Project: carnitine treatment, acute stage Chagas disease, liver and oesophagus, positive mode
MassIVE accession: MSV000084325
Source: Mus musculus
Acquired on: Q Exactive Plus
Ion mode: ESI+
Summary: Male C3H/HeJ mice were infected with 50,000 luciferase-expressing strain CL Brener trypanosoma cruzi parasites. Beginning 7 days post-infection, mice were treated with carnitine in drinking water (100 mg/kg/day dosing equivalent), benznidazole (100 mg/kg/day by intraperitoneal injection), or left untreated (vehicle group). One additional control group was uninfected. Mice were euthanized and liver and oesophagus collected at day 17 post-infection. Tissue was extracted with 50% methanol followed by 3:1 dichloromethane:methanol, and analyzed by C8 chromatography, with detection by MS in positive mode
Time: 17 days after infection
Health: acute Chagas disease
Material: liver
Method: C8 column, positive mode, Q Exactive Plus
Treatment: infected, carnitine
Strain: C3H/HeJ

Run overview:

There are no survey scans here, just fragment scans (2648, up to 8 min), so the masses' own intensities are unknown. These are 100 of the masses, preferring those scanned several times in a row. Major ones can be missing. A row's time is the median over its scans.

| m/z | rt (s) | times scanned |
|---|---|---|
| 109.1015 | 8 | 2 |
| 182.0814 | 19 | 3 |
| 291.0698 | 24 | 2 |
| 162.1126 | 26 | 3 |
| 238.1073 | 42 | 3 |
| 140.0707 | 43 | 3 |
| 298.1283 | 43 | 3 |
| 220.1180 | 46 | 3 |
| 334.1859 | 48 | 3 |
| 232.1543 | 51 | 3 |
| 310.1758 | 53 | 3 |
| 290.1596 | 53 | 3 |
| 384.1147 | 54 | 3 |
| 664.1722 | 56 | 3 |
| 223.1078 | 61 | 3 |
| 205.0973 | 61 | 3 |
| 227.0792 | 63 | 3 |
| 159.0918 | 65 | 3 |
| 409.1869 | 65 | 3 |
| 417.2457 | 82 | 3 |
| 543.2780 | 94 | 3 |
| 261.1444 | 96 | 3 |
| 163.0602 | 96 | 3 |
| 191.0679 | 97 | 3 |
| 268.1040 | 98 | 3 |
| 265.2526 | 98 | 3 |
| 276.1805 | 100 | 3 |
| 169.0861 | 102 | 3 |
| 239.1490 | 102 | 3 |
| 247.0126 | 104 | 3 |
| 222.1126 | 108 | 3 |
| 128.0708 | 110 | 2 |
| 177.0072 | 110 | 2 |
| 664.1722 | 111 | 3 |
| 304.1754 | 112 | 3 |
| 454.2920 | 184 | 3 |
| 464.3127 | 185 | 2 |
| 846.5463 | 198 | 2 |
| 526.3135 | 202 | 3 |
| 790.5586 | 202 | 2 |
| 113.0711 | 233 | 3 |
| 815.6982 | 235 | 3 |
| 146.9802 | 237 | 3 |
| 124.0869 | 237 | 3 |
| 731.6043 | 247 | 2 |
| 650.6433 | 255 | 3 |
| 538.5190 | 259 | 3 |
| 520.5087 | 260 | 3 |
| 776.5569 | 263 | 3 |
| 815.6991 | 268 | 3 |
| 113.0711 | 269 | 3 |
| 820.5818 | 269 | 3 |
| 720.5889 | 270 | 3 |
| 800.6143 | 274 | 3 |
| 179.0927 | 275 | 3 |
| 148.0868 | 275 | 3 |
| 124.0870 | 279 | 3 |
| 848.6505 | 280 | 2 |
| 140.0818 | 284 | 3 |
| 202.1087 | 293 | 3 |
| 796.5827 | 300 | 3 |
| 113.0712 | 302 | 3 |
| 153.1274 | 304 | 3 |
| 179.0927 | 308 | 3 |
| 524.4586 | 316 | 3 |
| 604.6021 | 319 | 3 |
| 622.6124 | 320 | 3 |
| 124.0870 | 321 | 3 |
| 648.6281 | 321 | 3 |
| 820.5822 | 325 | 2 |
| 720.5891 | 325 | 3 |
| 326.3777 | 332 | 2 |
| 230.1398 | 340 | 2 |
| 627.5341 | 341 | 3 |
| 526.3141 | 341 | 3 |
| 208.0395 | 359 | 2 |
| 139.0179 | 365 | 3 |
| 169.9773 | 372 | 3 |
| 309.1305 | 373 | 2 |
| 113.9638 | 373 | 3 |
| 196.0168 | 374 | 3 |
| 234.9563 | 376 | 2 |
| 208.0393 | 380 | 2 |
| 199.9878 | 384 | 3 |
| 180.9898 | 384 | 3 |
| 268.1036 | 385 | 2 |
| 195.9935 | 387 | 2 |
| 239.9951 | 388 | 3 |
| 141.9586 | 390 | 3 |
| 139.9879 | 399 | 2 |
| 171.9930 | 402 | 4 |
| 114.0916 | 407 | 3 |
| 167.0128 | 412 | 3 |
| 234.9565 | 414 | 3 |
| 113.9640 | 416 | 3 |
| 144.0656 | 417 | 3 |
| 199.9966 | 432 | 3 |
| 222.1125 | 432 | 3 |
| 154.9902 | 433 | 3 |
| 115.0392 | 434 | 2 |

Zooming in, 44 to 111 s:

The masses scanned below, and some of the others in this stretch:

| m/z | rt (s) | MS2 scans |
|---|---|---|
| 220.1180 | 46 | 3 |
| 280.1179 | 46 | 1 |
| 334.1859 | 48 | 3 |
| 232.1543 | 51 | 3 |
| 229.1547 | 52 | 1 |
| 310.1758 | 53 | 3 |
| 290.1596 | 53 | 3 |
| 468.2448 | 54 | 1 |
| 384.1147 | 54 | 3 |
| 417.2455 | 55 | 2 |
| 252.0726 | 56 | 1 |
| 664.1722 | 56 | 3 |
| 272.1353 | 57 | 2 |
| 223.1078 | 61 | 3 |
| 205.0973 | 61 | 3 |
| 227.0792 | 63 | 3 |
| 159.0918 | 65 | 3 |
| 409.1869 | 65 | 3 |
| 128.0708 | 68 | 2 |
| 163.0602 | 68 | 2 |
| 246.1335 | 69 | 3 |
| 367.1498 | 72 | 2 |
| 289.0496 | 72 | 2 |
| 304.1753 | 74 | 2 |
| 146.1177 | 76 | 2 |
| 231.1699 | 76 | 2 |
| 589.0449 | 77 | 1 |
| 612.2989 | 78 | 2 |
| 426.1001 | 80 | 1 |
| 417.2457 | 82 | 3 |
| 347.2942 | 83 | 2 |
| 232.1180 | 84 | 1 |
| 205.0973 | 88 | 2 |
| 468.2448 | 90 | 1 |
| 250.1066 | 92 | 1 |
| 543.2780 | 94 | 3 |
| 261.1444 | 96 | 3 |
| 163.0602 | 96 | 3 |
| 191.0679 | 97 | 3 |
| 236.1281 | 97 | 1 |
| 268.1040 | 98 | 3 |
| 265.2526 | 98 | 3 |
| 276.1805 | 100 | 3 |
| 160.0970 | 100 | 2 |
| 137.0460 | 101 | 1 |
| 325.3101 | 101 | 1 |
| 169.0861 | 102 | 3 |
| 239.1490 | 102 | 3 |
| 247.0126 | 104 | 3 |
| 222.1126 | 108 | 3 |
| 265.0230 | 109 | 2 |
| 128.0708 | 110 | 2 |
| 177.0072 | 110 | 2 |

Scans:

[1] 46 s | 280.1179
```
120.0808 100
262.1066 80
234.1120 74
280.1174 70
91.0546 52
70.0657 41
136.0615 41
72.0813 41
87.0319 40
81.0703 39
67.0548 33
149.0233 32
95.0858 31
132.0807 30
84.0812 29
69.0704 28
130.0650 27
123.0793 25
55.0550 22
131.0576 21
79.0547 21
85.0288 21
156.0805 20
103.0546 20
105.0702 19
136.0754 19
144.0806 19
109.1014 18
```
Ion formula C14H18NO5+; adduct and structure open. Confidence 0.96.
Peak assignments: 55.0550 = C4H7+ | 67.0548 = C5H7+ | 69.0704 = C5H9+ | 70.0657 = C4H8N+ | 72.0813 = C4H10N+ | 79.0547 = C6H7+ | 81.0703 = C6H9+ | 84.0812 = C5H10N+ | 85.0288 = C4H5O2+ | 91.0546 = C7H7+ | 95.0858 = C7H11+ | 103.0546 = C8H7+ | 105.0702 = C8H9+ | 109.1014 = C8H13+ | 120.0808 = C8H10N+ | 130.0650 = C9H8N+ | 132.0807 = C9H10N+ | 136.0615 = C4H10NO4+ | 136.0754 = C8H10NO+ | 144.0806 = C10H10N+ | 149.0233 = C8H5O3+ | 156.0805 = C11H10N+ | 234.1120 = C13H16NO3+ loss of CH2O2 | 280.1174 = precursor

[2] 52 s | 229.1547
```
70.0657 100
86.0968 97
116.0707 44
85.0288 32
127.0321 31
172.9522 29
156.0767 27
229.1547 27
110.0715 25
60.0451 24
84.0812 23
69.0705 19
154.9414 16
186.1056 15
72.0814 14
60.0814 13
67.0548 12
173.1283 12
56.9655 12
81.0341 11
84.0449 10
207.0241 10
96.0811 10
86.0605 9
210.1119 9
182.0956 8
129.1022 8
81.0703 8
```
Ion formula C11H21N2O3+; adduct and structure open. Confidence 0.95.
Peak assignments: 60.0451 = C2H6NO+ | 60.0814 = C3H10N+ | 67.0548 = C5H7+ | 69.0705 = C5H9+ | 70.0657 = C4H8N+ | 72.0814 = C4H10N+ | 81.0341 = C5H5O+ | 81.0703 = C6H9+ | 84.0449 = C4H6NO+ | 84.0812 = C5H10N+ | 85.0288 = C4H5O2+ | 86.0605 = C4H8NO+ | 86.0968 = C5H12N+ | 96.0811 = C6H10N+ | 116.0707 = C5H10NO2+ | 129.1022 = C6H13N2O+ | 173.1283 = C8H17N2O2+ loss of C3H4O | 229.1547 = precursor

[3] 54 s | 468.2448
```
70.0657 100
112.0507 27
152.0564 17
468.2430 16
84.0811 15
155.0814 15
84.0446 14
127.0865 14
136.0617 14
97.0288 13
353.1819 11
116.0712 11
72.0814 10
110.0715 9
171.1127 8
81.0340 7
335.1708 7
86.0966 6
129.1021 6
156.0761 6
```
Ion C21H34N5O7+, likely [M+H]+ of C21H33N5O7; structure open. Confidence 0.90.
Peak assignments: 70.0657 = C4H8N+ | 72.0814 = C4H10N+ | 81.0340 = C5H5O+ | 84.0446 = C4H6NO+ | 84.0811 = C5H10N+ | 86.0966 = C5H12N+ | 97.0288 = C5H5O2+ | 110.0715 = C5H8N3+ | 112.0507 = C4H6N3O+ | 116.0712 = C5H10NO2+ | 127.0865 = C6H11N2O+ | 129.1021 = C6H13N2O+ | 155.0814 = C7H11N2O2+ | 171.1127 = C8H15N2O2+ | 335.1708 = C16H23N4O4+ | 353.1819 = C16H25N4O5+ | 468.2430 = precursor
Chance of each structure for C21H33N5O7 [M+H]+: CC(O)C(NC(=O)C1CCCN1C(=O)CNC(=O)C1CCCN1)C(=O)N1CCCC1C(=O)O (in silico) 19% | something else 81%

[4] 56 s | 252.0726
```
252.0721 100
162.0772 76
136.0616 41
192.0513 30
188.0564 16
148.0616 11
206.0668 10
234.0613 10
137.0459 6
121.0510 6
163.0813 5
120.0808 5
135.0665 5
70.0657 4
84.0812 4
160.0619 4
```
Ion formula C9H10N5O4+; adduct and structure open. Confidence 1.00.
Peak assignments: 121.0510 = C5H5N4+ | 135.0665 = C6H7N4+ | 137.0459 = C5H5N4O+ | 160.0619 = C7H6N5+ loss of C2H4O4 | 162.0772 = C7H8N5+ loss of C2H2O4 | 188.0564 = C8H6N5O+ loss of CH2O2 + H2O | 192.0513 = C7H6N5O2+ loss of C2H4O2 | 206.0668 = C8H8N5O2+ loss of CH2O2 | 252.0721 = precursor

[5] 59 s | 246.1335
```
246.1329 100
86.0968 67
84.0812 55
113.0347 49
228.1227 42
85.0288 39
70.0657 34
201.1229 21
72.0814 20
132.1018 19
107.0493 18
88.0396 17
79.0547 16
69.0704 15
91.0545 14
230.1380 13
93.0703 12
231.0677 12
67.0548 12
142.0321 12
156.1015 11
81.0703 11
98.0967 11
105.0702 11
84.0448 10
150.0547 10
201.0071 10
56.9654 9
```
Ion formula C11H20NO5+; adduct and structure open. Another ion of the same compound would help confirm this. Confidence 0.90.
Peak assignments: 67.0548 = C5H7+ | 69.0704 = C5H9+ | 70.0657 = C4H8N+ | 72.0814 = C4H10N+ | 79.0547 = C6H7+ | 81.0703 = C6H9+ | 84.0448 = C4H6NO+ | 84.0812 = C5H10N+ | 85.0288 = C4H5O2+ | 86.0968 = C5H12N+ | 88.0396 = C3H6NO2+ | 91.0545 = C7H7+ | 93.0703 = C7H9+ | 98.0967 = C6H12N+ | 105.0702 = C8H9+ | 107.0493 = C7H7O+ | 132.1018 = C6H14NO2+ | 150.0547 = C8H8NO2+ | 156.1015 = C8H14NO2+ loss of C3H6O3 | 228.1227 = C11H18NO4+ loss of H2O | 246.1329 = precursor

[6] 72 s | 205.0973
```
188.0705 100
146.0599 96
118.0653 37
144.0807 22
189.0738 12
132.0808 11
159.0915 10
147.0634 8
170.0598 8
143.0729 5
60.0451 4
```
Putatively Tryptophan (C11H12N2O2, [M+H]+): NC(Cc1c[nH]c2ccccc12)C(=O)O Regioisomers cannot be ruled out by MS2.
Peak assignments: 118.0653 = C8H8N+ (*c1c[nH]c2ccccc12) | 132.0808 = C9H10N+ (*Cc1c[nH]c2ccccc12) | 144.0807 = C10H10N+ loss of CH3NO2 | 146.0599 = C9H8NO+ loss of C2H5NO | 159.0915 = C10H11N2+ tryptophan immonium | 170.0598 = C11H8NO+ loss of H2O + NH3 | 188.0705 = C11H10NO2+ loss of NH3

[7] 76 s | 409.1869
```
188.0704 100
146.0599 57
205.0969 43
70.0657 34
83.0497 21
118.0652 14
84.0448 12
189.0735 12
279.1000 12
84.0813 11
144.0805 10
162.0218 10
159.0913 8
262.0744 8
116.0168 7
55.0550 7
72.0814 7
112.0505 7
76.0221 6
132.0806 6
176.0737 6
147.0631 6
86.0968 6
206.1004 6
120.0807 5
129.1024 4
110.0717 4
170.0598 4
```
Appears at about the same time as scan 6, and the two masses fit one molecule, C11H12N2O2, as [M+H]+ there and [2M+H]+ here. The ion is then C22H25N4O4+.
Peak assignments: 55.0550 = C4H7+ | 70.0657 = C4H8N+ | 72.0814 = C4H10N+ | 83.0497 = C5H7O+ | 84.0448 = C4H6NO+ | 84.0813 = C5H10N+ | 86.0968 = C5H12N+ | 110.0717 = C5H8N3+ | 112.0505 = C4H6N3O+ | 118.0652 = C8H8N+ | 120.0807 = C8H10N+ | 129.1024 = C6H13N2O+ | 132.0806 = C9H10N+ | 144.0805 = C10H10N+ | 146.0599 = C9H8NO+ | 159.0913 = C10H11N2+ | 170.0598 = C11H8NO+ | 188.0704 = C11H10NO2+ | 205.0969 = C11H13N2O2+ | 279.1000 = C16H13N3O2+•

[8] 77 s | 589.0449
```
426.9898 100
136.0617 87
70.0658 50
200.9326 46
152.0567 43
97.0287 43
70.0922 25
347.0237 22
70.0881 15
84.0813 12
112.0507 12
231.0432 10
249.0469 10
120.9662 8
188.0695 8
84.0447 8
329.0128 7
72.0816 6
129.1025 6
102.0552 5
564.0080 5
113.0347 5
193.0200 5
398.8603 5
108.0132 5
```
Best ion formula, uncertain: C15H24N2NaO17P2+. Confidence 0.53.
Peak assignments: 70.0658 = C4H8N+ | 72.0816 = C4H10N+ | 84.0447 = C4H6NO+ | 84.0813 = C5H10N+ | 97.0287 = C5H5O2+ | 102.0552 = C4H8NO2+ | 113.0347 = C4H5N2O2+ | 129.1025 = C6H13N2O+ | 152.0567 = C4H10NO5+
Chance of each structure for C15H24N2O17P2 [M+Na]+: Uridine diphosphate glucose, O=c1nc(O)ccn1C1OC(COP(=O)(O)OP(=O)(O)OC2OC(CO)C(O)C(O)C2O)C(O)C1O 27% | O=c1ccn(C2OC(COP(=O)(O)OP(=O)(O)OC3OC(C(O)CO)C(O)C3O)C(O)C2O)c(=O)[nH]1 3% | something else 70%

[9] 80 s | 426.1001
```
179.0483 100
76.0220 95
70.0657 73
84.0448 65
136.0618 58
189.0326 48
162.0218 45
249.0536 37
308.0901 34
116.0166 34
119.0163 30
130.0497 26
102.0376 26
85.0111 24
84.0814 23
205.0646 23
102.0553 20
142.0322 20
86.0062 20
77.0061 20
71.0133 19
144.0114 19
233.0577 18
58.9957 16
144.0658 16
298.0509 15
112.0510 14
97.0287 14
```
Ion C14H24N3O8S2+, likely [M+H]+ of C14H23N3O8S2; structure open. Confidence 0.91.
Peak assignments: 58.9957 = C2H3S+ | 70.0657 = C4H8N+ | 71.0133 = C3H3O2+ | 76.0220 = C2H6NS+ | 77.0061 = C2H5OS+ | 84.0448 = C4H6NO+ | 84.0814 = C5H10N+ | 85.0111 = C4H5S+ | 86.0062 = C3H4NS+ | 97.0287 = C5H5O2+ | 102.0376 = C4H8NS+ | 102.0553 = C4H8NO2+ | 112.0510 = C4H6N3O+ | 116.0166 = C4H6NOS+ | 119.0163 = C4H7O2S+ | 130.0497 = C5H8NO3+ | 142.0322 = C6H8NOS+ | 144.0114 = C5H6NO2S+ | 144.0658 = C6H10NO3+ | 162.0218 = C5H8NO3S+ | 205.0646 = C7H13N2O3S+ | 249.0536 = C8H13N2O5S+ | 298.0509 = C11H12N3O5S+
Chance of each structure for C14H23N3O8S2 [M+H]+: CSC(CC(=O)O)SCC(NC(=O)CCC(N)C(=O)O)C(=O)NCC(=O)O (in silico) 22% | something else 78%

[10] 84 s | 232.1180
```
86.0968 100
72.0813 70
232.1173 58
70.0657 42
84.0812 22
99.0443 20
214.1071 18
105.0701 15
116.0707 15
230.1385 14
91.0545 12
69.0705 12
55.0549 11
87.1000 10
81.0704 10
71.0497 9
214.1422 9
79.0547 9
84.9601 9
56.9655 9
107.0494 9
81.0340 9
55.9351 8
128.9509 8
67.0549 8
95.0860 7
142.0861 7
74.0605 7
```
Best ion formula, uncertain: C10H18NO5+. Another ion of the same compound would help confirm this. Confidence 0.88.
Peak assignments: 55.0549 = C4H7+ | 67.0549 = C5H7+ | 69.0705 = C5H9+ | 70.0657 = C4H8N+ | 71.0497 = C4H7O+ | 72.0813 = C4H10N+ | 74.0605 = C3H8NO+ | 79.0547 = C6H7+ | 81.0340 = C5H5O+ | 81.0704 = C6H9+ | 84.0812 = C5H10N+ | 86.0968 = C5H12N+ | 91.0545 = C7H7+ | 95.0860 = C7H11+ | 99.0443 = C5H7O2+ | 105.0701 = C8H9+ | 107.0494 = C7H7O+ | 116.0707 = C5H10NO2+ | 142.0861 = C7H12NO2+ loss of C3H6O3 | 214.1071 = C10H16NO4+ loss of H2O | 232.1173 = precursor

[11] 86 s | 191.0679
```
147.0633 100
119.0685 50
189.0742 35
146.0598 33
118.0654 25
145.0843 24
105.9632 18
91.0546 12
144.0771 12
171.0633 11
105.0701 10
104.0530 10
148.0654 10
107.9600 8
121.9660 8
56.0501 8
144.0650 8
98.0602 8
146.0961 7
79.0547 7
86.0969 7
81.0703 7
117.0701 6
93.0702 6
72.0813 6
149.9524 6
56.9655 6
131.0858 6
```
Ion formula C9H12NaO3+; adduct and structure open. Another ion of the same compound would help confirm this. Some main peaks are unassigned, so the spectrum may be mixed.

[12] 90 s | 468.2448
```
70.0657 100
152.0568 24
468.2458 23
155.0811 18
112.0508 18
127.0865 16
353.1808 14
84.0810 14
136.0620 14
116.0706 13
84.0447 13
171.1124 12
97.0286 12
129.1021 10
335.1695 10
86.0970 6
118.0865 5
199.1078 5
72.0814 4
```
Ion C21H34N5O7+, likely [M+H]+ of C21H33N5O7; structure open. Confidence 0.94.
Peak assignments: 70.0657 = C4H8N+ | 72.0814 = C4H10N+ | 84.0447 = C4H6NO+ | 84.0810 = C5H10N+ | 86.0970 = C5H12N+ | 97.0286 = C5H5O2+ | 112.0508 = C4H6N3O+ | 116.0706 = C5H10NO2+ | 118.0865 = C5H12NO2+ | 127.0865 = C6H11N2O+ | 129.1021 = C6H13N2O+ | 136.0620 = C5H6N5+ | 152.0568 = C5H6N5O+ | 155.0811 = C7H11N2O2+ | 171.1124 = C8H15N2O2+ | 199.1078 = C9H15N2O3+ | 468.2458 = precursor
Chance of each structure for C21H33N5O7 [M+H]+: CC(O)C(NC(=O)C1CCCN1C(=O)CNC(=O)C1CCCN1)C(=O)N1CCCC1C(=O)O (in silico) 19% | something else 81%

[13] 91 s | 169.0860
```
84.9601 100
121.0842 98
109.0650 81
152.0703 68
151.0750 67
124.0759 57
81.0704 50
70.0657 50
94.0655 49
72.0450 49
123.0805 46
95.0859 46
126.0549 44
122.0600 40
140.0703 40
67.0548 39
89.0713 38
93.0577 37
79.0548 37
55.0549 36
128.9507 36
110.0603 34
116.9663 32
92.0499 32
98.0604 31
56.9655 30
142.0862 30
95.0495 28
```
Neutral losses: H2O to 151.0750, CH2O2 to 123.0805, CH4S to 121.0842, C2H4O2 to 109.0650. Small ions: 124.0759 C7H10NO+, 110.0603 C6H8NO+, 109.0650 C7H9O+, 98.0604 C5H8NO+, 95.0859 C7H11+, 95.0495 C6H7O+, 94.0655 C6H8N+, 92.0499 C6H6N+, 89.0713 C3H9N2O+, 81.0704 C6H9+, 79.0548 C6H7+, 67.0548 C5H7+, 55.0549 C4H7+. No confident formula. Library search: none.

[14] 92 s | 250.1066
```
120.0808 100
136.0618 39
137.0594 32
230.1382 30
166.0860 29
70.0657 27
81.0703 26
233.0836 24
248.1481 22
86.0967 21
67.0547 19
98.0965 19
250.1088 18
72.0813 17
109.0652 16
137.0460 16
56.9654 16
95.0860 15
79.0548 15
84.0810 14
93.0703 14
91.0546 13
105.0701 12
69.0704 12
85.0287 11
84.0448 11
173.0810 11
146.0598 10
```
Best ion formula, uncertain: C13H16NO4+. Confidence 0.76. Class: Carboxylic acids and derivatives.
Peak assignments: 67.0547 = C5H7+ | 69.0704 = C5H9+ | 70.0657 = C4H8N+ | 72.0813 = C4H10N+ | 79.0548 = C6H7+ | 81.0703 = C6H9+ | 84.0448 = C4H6NO+ | 84.0810 = C5H10N+ | 85.0287 = C4H5O2+ | 86.0967 = C5H12N+ | 91.0546 = C7H7+ | 93.0703 = C7H9+ | 95.0860 = C7H11+ | 98.0965 = C6H12N+ | 105.0701 = C8H9+ | 109.0652 = C7H9O+ | 120.0808 = C8H10N+ | 137.0594 = C8H9O2+ | 146.0598 = C9H8NO+ | 166.0860 = C9H12NO2+ loss of C4H4O2 | 173.0810 = C8H13O4+ loss of C5H3N | 250.1088 = precursor

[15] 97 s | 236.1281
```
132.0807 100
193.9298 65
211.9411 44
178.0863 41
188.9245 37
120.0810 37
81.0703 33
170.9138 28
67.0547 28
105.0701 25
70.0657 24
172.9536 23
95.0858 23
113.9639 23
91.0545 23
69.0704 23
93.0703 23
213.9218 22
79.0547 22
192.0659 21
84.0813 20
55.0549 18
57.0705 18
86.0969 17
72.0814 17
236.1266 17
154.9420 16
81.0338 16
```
Best ion formula, uncertain: C13H18NO3+. Confidence 0.79.
Peak assignments: 55.0549 = C4H7+ | 57.0705 = C4H9+ | 67.0547 = C5H7+ | 69.0704 = C5H9+ | 79.0547 = C6H7+ | 81.0338 = C5H5O+ | 81.0703 = C6H9+ | 91.0545 = C7H7+ | 93.0703 = C7H9+ | 95.0858 = C7H11+ | 105.0701 = C8H9+ | 178.0863 = C10H12NO2+ loss of C3H6O | 192.0659 = C10H10NO3+ loss of C3H8 | 236.1266 = precursor

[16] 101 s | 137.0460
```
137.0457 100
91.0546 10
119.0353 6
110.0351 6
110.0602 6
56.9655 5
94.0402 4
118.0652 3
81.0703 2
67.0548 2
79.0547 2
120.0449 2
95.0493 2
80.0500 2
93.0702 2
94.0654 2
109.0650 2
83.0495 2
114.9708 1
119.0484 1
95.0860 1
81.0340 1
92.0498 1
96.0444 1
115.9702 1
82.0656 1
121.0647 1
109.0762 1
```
Ion C5H5N4O+, likely [M+H]+ of C5H4N4O; structure open.

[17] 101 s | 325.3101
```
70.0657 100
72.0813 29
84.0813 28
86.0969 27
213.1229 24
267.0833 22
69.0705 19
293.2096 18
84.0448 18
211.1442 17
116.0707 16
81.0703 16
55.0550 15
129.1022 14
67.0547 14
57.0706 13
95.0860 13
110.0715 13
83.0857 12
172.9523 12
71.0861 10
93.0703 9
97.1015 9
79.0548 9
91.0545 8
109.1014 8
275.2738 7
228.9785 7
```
Small ions: 116.0707 C5H10NO2+, 110.0715 C5H8N3+, 109.1014 C8H13+, 97.1015 C7H13+, 95.0860 C7H11+, 93.0703 C7H9+, 91.0545 C7H7+, 86.0969 C5H12N+, 84.0813 C5H10N+, 84.0448 C4H6NO+, 83.0857 C6H11+, 81.0703 C6H9+, 79.0548 C6H7+, 72.0813 C4H10N+, 71.0861 C5H11+, 70.0657 C4H8N+, 69.0705 C5H9+, 67.0547 C5H7+, 57.0706 C4H9+, 55.0550 C4H7+. No confident formula. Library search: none.

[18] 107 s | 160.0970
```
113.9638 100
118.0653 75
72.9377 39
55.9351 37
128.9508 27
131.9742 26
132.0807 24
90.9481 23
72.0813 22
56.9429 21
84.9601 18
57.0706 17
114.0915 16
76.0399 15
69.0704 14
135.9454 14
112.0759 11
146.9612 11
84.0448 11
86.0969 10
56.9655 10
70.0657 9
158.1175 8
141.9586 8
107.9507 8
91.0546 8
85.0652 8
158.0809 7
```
Ion C7H14NO3+, likely [M+H]+ of C7H13NO3; structure open. Some main peaks are unassigned, so the spectrum may be mixed.

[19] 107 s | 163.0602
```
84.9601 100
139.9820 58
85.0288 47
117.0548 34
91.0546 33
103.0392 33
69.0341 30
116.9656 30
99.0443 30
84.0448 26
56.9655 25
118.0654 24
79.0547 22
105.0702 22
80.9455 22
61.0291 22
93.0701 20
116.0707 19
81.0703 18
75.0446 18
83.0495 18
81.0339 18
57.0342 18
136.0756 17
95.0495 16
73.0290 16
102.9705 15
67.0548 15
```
Neutral losses: CH2O2 to 117.0548, C2H4O2 to 103.0392, CH2O2 + H2O to 99.0443. Small ions: 117.0548 C5H9O3+, 103.0392 C4H7O3+, 99.0443 C5H7O2+, 95.0495 C6H7O+, 93.0701 C7H9+, 85.0288 C4H5O2+, 84.0448 C4H6NO+, 83.0495 C5H7O+, 75.0446 C3H7O2+, 73.0290 C3H5O2+, 69.0341 C4H5O+, 61.0291 C2H5O2+, 57.0342 C3H5O+. No confident formula. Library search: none.

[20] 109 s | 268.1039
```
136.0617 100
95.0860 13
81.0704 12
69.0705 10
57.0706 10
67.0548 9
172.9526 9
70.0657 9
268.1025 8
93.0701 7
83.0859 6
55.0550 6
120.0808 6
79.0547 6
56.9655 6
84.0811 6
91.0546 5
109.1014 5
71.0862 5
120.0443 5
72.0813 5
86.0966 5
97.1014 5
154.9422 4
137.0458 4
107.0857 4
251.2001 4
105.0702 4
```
Likely Adenosine, Nc1ncnc2c1ncn2C1OC(CO)C(O)C1O or a close isomer (C10H13N5O4, [M+H]+). Confidence 0.83.
Peak assignments: 55.0550 = C4H7+ | 57.0706 = C4H9+ | 67.0548 = C5H7+ | 69.0705 = C5H9+ | 70.0657 = C4H8N+ | 71.0862 = C5H11+ | 72.0813 = C4H10N+ | 79.0547 = C6H7+ | 81.0704 = C6H9+ | 83.0859 = C6H11+ | 84.0811 = C5H10N+ | 91.0546 = C7H7+ | 93.0701 = C7H9+ | 95.0860 = C7H11+ | 97.1014 = C7H13+ | 120.0443 = C7H6NO+ | 120.0808 = C8H10N+ | 136.0617 = C5H6N5+ | 137.0458 = C5H5N4O+ | 268.1025 = precursor
Chance of each structure for C10H13N5O4 [M+H]+: Adenosine, Nc1ncnc2c1ncn2C1OC(CO)C(O)C1O 48% | 4-(6-aminopurin-9-yl)-2-(hydroxymethyl)oxolane-3,4-diol, Nc1ncnc2c1ncn2C1(O)COC(CO)C1O 3% | something else 49%

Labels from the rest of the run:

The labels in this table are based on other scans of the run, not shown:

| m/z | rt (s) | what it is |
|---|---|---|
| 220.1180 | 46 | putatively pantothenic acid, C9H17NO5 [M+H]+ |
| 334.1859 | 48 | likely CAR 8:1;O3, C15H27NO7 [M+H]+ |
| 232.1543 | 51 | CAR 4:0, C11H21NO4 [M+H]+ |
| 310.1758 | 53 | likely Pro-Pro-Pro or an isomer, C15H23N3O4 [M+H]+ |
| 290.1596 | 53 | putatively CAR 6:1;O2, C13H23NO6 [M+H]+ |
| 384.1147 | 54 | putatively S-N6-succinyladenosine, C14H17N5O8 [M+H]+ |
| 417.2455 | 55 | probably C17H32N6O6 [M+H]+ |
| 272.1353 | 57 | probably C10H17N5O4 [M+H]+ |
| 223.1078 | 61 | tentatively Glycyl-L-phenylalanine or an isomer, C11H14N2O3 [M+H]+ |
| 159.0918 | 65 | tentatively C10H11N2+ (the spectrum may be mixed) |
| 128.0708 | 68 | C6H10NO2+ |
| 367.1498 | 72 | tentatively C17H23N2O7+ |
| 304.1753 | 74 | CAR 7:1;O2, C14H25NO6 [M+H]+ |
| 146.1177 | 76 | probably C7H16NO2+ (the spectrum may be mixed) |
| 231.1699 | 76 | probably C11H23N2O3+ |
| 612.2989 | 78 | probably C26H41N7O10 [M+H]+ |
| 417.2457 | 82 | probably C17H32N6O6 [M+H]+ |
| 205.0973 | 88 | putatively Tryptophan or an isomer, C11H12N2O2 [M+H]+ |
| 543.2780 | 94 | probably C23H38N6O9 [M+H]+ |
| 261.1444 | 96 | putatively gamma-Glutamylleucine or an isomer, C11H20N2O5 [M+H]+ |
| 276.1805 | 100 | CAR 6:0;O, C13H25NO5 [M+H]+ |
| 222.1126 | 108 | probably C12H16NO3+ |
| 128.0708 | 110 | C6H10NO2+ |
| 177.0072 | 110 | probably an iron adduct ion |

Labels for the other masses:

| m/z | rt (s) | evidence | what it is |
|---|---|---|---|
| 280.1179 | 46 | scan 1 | C14H18NO5+ |
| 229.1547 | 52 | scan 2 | C11H21N2O3+ |
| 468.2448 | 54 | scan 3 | probably C21H33N5O7 [M+H]+ |
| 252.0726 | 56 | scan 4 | C9H10N5O4+ |
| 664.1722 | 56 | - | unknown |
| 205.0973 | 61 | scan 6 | putatively Tryptophan, C11H12N2O2 [M+H]+ |
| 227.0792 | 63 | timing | probably [M+Na]+ of the molecule that gives 205.0973 (putatively Tryptophan) |
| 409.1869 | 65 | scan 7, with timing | probably [2M+H]+ of the molecule that gives 205.0973 (putatively Tryptophan) |
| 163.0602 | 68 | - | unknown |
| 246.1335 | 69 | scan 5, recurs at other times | probably C11H20NO5+ (perhaps background, or a peak's tail) |
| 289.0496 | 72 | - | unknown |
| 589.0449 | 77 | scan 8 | tentatively C15H24N2NaO17P2+ |
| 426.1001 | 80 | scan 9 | probably C14H23N3O8S2 [M+H]+ |
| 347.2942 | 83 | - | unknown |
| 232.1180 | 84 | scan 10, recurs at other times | tentatively C10H18NO5+ (perhaps background, or a peak's tail) |
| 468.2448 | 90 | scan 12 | probably C21H33N5O7 [M+H]+ |
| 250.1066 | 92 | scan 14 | tentatively C13H16NO4+ |
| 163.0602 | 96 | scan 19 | unknown |
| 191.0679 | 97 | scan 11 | probably C9H12NaO3+ (the spectrum may be mixed) |
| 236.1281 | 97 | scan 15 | tentatively C13H18NO3+ |
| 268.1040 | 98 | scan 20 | likely Adenosine or an isomer, C10H13N5O4 [M+H]+ |
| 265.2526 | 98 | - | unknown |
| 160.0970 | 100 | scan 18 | probably C7H13NO3 [M+H]+ (the spectrum may be mixed) |
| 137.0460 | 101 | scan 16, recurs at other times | probably C5H4N4O [M+H]+ (perhaps background, or a peak's tail) |
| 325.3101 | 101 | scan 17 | unknown |
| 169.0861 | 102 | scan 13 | unknown |
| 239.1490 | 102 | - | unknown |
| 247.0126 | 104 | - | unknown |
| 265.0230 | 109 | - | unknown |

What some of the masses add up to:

- At 61 s, 3 masses probably come from one molecule, putatively Tryptophan (C11H12N2O2): 205.0973 [M+H]+, 227.0792 [M+Na]+ and 409.1869 [2M+H]+.